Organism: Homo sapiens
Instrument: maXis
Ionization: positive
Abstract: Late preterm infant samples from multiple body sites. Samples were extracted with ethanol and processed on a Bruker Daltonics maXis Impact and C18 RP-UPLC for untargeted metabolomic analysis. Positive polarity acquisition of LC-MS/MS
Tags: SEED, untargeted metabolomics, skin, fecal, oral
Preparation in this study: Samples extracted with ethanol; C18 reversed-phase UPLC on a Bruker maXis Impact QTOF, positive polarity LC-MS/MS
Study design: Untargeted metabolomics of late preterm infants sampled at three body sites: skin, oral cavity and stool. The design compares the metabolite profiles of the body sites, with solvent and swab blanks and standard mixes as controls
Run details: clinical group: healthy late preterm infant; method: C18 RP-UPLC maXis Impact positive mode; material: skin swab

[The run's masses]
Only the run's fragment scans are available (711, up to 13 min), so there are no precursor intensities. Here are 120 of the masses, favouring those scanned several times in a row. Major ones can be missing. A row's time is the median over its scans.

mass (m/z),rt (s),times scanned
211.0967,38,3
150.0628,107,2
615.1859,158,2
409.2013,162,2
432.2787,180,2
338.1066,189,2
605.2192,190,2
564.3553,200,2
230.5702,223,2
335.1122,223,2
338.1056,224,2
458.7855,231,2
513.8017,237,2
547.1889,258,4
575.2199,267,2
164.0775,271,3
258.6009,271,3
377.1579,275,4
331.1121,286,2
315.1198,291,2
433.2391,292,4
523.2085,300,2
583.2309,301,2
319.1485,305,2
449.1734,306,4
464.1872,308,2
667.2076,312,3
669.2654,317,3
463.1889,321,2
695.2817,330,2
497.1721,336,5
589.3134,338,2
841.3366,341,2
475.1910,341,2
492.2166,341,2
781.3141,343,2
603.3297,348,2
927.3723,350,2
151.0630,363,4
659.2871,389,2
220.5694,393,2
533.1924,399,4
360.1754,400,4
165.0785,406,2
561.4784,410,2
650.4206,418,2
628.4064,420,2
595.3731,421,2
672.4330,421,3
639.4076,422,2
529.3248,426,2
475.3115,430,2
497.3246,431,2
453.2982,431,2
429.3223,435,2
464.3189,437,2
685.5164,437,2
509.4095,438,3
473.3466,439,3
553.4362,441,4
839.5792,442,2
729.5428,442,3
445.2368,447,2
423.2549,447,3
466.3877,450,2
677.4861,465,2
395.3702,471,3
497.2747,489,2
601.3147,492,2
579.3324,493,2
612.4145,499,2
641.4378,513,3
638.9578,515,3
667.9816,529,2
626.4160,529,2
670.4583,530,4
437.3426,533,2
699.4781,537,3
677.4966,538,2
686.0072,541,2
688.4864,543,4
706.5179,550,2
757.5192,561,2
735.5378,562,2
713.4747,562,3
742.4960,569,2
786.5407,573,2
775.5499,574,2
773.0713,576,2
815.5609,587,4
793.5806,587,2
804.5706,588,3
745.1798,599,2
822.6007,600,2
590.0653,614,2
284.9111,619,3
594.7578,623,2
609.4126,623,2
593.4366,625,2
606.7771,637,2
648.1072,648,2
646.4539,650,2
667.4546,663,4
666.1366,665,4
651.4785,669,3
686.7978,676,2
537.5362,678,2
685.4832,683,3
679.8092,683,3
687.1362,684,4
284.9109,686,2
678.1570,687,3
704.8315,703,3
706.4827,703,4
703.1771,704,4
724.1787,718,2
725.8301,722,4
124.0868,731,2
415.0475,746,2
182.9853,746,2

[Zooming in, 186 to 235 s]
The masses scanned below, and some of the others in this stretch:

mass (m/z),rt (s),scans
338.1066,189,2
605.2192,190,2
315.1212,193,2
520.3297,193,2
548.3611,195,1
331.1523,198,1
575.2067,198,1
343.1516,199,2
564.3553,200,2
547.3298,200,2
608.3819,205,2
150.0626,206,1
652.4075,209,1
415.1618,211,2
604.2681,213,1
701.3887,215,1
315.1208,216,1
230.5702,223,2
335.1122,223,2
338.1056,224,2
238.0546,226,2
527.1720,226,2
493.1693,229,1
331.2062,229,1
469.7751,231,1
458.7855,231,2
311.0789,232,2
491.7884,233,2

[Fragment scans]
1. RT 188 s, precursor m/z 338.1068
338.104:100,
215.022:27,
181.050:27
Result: [M+Na]+ of C18H18O5; best candidate, uncertain: Diethylene glycol dibenzoate, O=C(OCCOCCOC(=O)c1ccccc1)c1ccccc1. What was isolated is the M+1 isotope of that ion. (p = 0.56)

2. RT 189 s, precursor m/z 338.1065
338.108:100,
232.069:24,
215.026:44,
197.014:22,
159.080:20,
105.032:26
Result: Best ion formula, uncertain: C18H18NaO5+. What was isolated is the M+1 isotope of that ion. (p = 0.68)

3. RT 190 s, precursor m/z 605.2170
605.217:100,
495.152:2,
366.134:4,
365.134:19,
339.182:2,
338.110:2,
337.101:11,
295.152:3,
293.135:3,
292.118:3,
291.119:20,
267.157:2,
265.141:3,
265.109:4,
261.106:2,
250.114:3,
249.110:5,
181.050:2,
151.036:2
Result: [M+Na]+ of C28H38O13; probably Lyoniresinol 9'-glucoside, COc1cc(C2c3c(cc(OC)c(O)c3OC)CC(CO)C2COC2OC(CO)C(O)C(O)C2O)cc(OC)c1O or a near isomer. (p = 0.73).
Peak assignments: 605.217 precursor; 337.101 C9H21O13+; 265.109 C14H17O5+; 181.050 C9H9O4+; 151.036 C6H8NaO3+

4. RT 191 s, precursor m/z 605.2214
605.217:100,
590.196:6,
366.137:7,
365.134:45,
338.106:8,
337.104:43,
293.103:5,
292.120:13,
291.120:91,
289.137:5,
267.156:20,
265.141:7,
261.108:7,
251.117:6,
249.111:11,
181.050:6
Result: [M+Na]+ of C28H38O13; probably Lyoniresinol 9'-glucoside, COc1cc(C2c3c(cc(OC)c(O)c3OC)CC(CO)C2COC2OC(CO)C(O)C(O)C2O)cc(OC)c1O or a near isomer. (p = 0.73).
Peak assignments: 605.217 precursor; 365.134 C20H22NaO5+; 337.104 C18H18NaO5+; 265.141 C13H22NaO4+; 261.108 C13H18NaO4+

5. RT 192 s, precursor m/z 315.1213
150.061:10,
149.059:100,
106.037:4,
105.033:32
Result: [M+H]+ of C18H18O5; best candidate, uncertain: Diethylene glycol dibenzoate, O=C(OCCOCCOC(=O)c1ccccc1)c1ccccc1. A better scan would help confirm this. (p = 0.65).
Peak assignments: 149.059 C9H9O2+ loss of C9H10O3; 105.033 C7H5O+
Chance of each structure for C18H18O5 [M+H]+: 65% Diethylene glycol dibenzoate, O=C(OCCOCCOC(=O)c1ccccc1)c1ccccc1; 35% none of these

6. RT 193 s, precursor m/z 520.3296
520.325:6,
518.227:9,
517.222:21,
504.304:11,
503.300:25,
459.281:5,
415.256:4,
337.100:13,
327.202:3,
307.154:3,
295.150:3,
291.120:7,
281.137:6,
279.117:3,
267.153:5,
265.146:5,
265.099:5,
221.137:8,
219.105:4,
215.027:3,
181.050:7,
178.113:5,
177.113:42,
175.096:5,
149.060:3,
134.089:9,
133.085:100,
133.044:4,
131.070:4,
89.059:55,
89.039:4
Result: The ion is C22H50NO12+. A better scan would help confirm this. (p = 0.96).
Peak assignments: 459.281 C20H43O11+ loss of C2H7NO; 281.137 C15H21O5+; 221.137 C10H21O5+; 181.050 C9H9O4+; 177.113 C8H17O4+; 175.096 C8H15O4+; 133.085 C6H13O3+; 89.059 C4H9O2+

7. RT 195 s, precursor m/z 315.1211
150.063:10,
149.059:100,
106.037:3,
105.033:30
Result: [M+H]+ of C18H18O5, probably Diethylene glycol dibenzoate, O=C(OCCOCCOC(=O)c1ccccc1)c1ccccc1. A better scan would help confirm this. (p = 0.80).
Peak assignments: 149.059 C9H9O2+ (*CCOC(=O)c1ccccc1); 105.033 C7H5O+ benzoyl
Chance of each structure for C18H18O5 [M+H]+: 80% Diethylene glycol dibenzoate, O=C(OCCOCCOC(=O)c1ccccc1)c1ccccc1; 20% none of these

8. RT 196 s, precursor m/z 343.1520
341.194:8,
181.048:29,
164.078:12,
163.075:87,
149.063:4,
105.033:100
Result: [M+H]+ of C20H22O5; best candidate, uncertain: Di(propylene glycol) dibenzoate, CC(COCC(C)OC(=O)c1ccccc1)OC(=O)c1ccccc1. (p = 0.59). Likely class: Benzene and substituted derivatives.
Peak assignments: 163.075 C10H11O2+ loss of C10H12O3; 105.033 C7H5O+
Chance of each structure for C20H22O5 [M+H]+: 59% Di(propylene glycol) dibenzoate, CC(COCC(C)OC(=O)c1ccccc1)OC(=O)c1ccccc1; 11% 2-(2-benzoyloxypropoxy)propyl benzoate, CC(COC(=O)c1ccccc1)OCC(C)OC(=O)c1ccccc1; 10% 3-(3-benzoyloxypropoxy)propyl benzoate, O=C(OCCCOCCCOC(=O)c1ccccc1)c1ccccc1; 9% 2-(1-benzoyloxypropan-2-yloxy)propyl benzoate, CC(COC(=O)c1ccccc1)OC(C)COC(=O)c1ccccc1; 11% none of these

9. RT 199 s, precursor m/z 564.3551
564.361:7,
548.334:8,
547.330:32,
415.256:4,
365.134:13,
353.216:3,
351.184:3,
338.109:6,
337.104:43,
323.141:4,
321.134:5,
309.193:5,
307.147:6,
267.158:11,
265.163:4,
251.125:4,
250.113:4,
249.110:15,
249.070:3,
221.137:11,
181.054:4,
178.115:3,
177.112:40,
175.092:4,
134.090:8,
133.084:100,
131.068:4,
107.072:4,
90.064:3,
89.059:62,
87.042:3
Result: dodecaethylene glycol, OCCOCCOCCOCCOCCOCCOCCOCCOCCOCCOCCOCCO; C24H50O13, [M+NH4]+. No standard was run. (p = 0.93).
Peak assignments: 564.361 precursor; 547.330 C24H51O13+ loss of NH3; 365.134 C11H25O13+ loss of C13H29N; 309.193 C14H29O7+ (*CCOCCOCCOCCOCCOCCOCCO); 267.158 C15H23O4+; 249.110 C14H17O4+; 221.137 C10H21O5+ (*CCOCCOCCOCCOCCO); 177.112 C8H17O4+ (*CCOCCOCCOCCO); 133.084 C6H13O3+ (*CCOCCOCCO); 89.059 C4H9O2+ (*CCOCCO)
Chance of each structure for C24H50O13 [M+NH4]+: 93% dodecaethylene glycol, OCCOCCOCCOCCOCCOCCOCCOCCOCCOCCOCCOCCO; 7% none of these

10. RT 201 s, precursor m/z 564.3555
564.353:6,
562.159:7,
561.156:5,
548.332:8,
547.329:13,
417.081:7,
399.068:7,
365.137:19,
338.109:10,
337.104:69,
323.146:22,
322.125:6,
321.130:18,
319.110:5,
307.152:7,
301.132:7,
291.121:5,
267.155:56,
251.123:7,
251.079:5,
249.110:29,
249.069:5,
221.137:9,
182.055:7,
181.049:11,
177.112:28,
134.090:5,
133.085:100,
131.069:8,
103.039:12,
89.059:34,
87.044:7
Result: [M+NH4]+ of C24H50O13, probably dodecaethylene glycol, OCCOCCOCCOCCOCCOCCOCCOCCOCCOCCOCCOCCO. Much of the strong signal is not assigned to this ion.

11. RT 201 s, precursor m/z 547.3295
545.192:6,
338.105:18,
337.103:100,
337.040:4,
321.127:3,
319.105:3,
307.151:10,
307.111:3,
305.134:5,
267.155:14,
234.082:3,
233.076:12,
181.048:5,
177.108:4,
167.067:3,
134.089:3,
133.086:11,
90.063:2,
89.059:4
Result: Elutes with scan 9, and together they fit one molecule, C24H50O13, as [M+NH4]+ there and [M+H]+ here. The ion is then C24H51O13+.

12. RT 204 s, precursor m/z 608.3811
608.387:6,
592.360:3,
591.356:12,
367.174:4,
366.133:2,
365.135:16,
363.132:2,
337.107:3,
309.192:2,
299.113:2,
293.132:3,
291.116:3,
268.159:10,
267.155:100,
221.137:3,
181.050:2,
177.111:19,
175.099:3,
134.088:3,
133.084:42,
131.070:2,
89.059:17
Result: The ion is C26H58NO14+. Much of the strong signal is not assigned to this ion.

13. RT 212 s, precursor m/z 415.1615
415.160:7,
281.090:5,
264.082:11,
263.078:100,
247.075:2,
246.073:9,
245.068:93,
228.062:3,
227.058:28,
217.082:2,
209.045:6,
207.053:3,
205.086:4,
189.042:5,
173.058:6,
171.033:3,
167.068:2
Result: Best ion formula, uncertain: C19H27O10+. May be an in-source fragment. (p = 0.63).
Peak assignments: 415.160 precursor; 281.090 C10H17O9+ loss of C9H10O; 263.078 C10H15O8+ loss of C9H12O2; 245.068 C10H13O7+ loss of C9H14O3; 209.045 C10H9O5+; 173.058 C11H9O2+

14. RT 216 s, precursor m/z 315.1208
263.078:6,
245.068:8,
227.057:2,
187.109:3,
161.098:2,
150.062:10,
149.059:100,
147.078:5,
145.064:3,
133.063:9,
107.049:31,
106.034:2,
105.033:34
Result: Diethylene glycol dibenzoate, O=C(OCCOCCOC(=O)c1ccccc1)c1ccccc1; C18H18O5, [M+H]+. No standard was run. (p = 0.90). Likely class: Benzene and substituted derivatives.
Peak assignments: 149.059 C9H9O2+ (*CCOC(=O)c1ccccc1); 107.049 C7H7O+ (*C(=O)c1ccccc1); 105.033 C7H5O+ benzoyl
Chance of each structure for C18H18O5 [M+H]+: 90% Diethylene glycol dibenzoate, O=C(OCCOCCOC(=O)c1ccccc1)c1ccccc1; 10% none of these

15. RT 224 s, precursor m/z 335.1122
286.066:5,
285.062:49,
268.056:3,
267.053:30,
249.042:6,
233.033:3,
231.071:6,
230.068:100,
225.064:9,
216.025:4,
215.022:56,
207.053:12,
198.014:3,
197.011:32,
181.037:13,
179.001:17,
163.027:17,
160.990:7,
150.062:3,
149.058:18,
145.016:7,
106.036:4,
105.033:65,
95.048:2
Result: Reads as metal adduct ion. (p = 0.52)

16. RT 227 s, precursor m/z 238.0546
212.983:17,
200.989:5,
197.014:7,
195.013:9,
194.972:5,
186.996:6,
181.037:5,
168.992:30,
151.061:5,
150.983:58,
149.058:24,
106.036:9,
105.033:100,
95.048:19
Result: Likely iron adduct ion: FeC7H20NO2S+. (p = 0.82)

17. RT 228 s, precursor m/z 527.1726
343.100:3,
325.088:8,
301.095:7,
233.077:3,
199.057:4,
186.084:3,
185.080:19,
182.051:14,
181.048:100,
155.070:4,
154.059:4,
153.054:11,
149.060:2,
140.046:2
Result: [M+H]+ of C24H30O13; a weak lead is COc1cc(C(=O)OCC2OC(Oc3cc(OC)c(OC)c(OC)c3)C(O)C(O)C2O)cc(OC)c1O or something close to it. (p = 0.53). Likely class: Tannins.
Peak assignments: 301.095 C13H17O8+; 185.080 C9H13O4+; 181.048 C9H9O4+; 153.054 C8H9O3+
Chance of each structure for C24H30O13 [M+H]+: 12% COc1cc(C(=O)OCC2OC(Oc3cc(OC)c(OC)c(OC)c3)C(O)C(O)C2O)cc(OC)c1O; 4% COc1cc(OC)c(OC2OC(COC(=O)c3cc(OC)c(O)c(OC)c3)C(O)C(O)C2O)c(OC)c1 (in silico); 84% none of these

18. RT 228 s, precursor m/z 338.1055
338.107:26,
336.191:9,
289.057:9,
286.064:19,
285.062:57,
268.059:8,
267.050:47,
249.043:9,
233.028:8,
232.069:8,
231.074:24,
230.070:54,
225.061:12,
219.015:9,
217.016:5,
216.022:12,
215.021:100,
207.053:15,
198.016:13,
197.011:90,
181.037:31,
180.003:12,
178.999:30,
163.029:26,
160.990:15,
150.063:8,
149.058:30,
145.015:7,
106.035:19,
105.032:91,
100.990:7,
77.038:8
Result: Best ion formula, uncertain: C18H18NaO5+. What was isolated is the M+1 isotope of that ion.

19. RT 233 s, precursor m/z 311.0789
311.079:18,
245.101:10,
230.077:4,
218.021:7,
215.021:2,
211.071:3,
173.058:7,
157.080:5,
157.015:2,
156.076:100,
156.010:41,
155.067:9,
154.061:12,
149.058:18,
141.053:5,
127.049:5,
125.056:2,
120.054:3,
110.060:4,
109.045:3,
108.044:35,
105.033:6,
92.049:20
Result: [M+H]+ of C12H14N4O4S, probably Sulfadimethoxine, COc1cc(NS(=O)(=O)c2ccc(N)cc2)nc(OC)n1. (p = 0.78).
Peak assignments: 311.079 precursor; 245.101 C12H13N4O2+ loss of H2O2S; 173.058 C6H9N2O4+ loss of C6H6N2S; 156.076 C6H10N3O2+ (*Nc1cc(OC)nc(OC)n1); 154.061 C6H8N3O2+ (*Nc1cc(OC)nc(OC)n1); 149.058 C4H9N2O4+ loss of C8H6N2S; 127.049 C5H7N2O2+ loss of C7H8N2O2S; 110.060 C6H8NO+; 108.044 C6H6NO+; 105.033 C7H5O+; 92.049 C6H6N+ (*c1ccc(N)cc1)
Chance of each structure for C12H14N4O4S [M+H]+: 78% Sulfadimethoxine, COc1cc(NS(=O)(=O)c2ccc(N)cc2)nc(OC)n1; 9% sulphamoprine, COc1cc(OC)nc(NS(=O)(=O)c2ccc(N)cc2)n1; 5% Sulfadoxine, COc1ncnc(NS(=O)(=O)c2ccc(N)cc2)c1OC; 8% none of these

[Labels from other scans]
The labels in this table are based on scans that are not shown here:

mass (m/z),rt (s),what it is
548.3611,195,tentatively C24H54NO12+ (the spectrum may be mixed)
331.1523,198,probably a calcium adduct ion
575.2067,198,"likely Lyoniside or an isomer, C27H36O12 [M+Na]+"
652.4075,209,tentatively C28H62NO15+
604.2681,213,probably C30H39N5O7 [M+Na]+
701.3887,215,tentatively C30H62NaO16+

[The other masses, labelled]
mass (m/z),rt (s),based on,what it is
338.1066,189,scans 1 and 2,perhaps an isotope peak of C18H18NaO5+
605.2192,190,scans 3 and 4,"likely Lyoniresinol 9'-glucoside or an isomer, C28H38O13 [M+Na]+"
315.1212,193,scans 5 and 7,"likely Diethylene glycol dibenzoate, C18H18O5 [M+H]+, usually a lab contaminant"
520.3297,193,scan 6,probably C22H50NO12+
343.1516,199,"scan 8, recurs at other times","tentatively Di(propylene glycol) dibenzoate, C20H22O5 [M+H]+, usually a lab contaminant (perhaps background, or a peak's tail)"
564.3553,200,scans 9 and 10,"dodecaethylene glycol, C24H50O13 [M+NH4]+, usually a lab contaminant"
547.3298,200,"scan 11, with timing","probably [M+H]+ of the molecule that gives 564.3553 (dodecaethylene glycol), usually a lab contaminant"
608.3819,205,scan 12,probably C26H58NO14+ (the spectrum may be mixed)
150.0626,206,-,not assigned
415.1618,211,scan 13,tentatively C19H27O10+
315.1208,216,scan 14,"Diethylene glycol dibenzoate, C18H18O5 [M+H]+, usually a lab contaminant"
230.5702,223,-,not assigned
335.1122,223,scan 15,probably a metal adduct ion
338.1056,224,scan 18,perhaps an isotope peak of C18H18NaO5+
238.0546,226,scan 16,probably an iron adduct ion
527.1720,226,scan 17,"tentatively COc1cc(C(=O)OCC2OC(Oc3cc(OC)c(OC)c(OC)c3)C(O)C(O)C2O)cc(OC)c1O or an isomer, C24H30O13 [M+H]+"
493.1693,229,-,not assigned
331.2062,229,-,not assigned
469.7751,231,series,"probably an ethoxylated polymer, one of a series 44.026 Da apart in neutral mass"
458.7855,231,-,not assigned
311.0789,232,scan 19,"likely Sulfadimethoxine, C12H14N4O4S [M+H]+, often an added standard"
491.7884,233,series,"probably an ethoxylated polymer, one of a series 44.026 Da apart in neutral mass"

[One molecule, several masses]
- At 200 s, 2 masses probably come from one molecule, dodecaethylene glycol (C24H50O13), usually a lab contaminant: 564.3553 [M+NH4]+ and 547.3298 [M+H]+.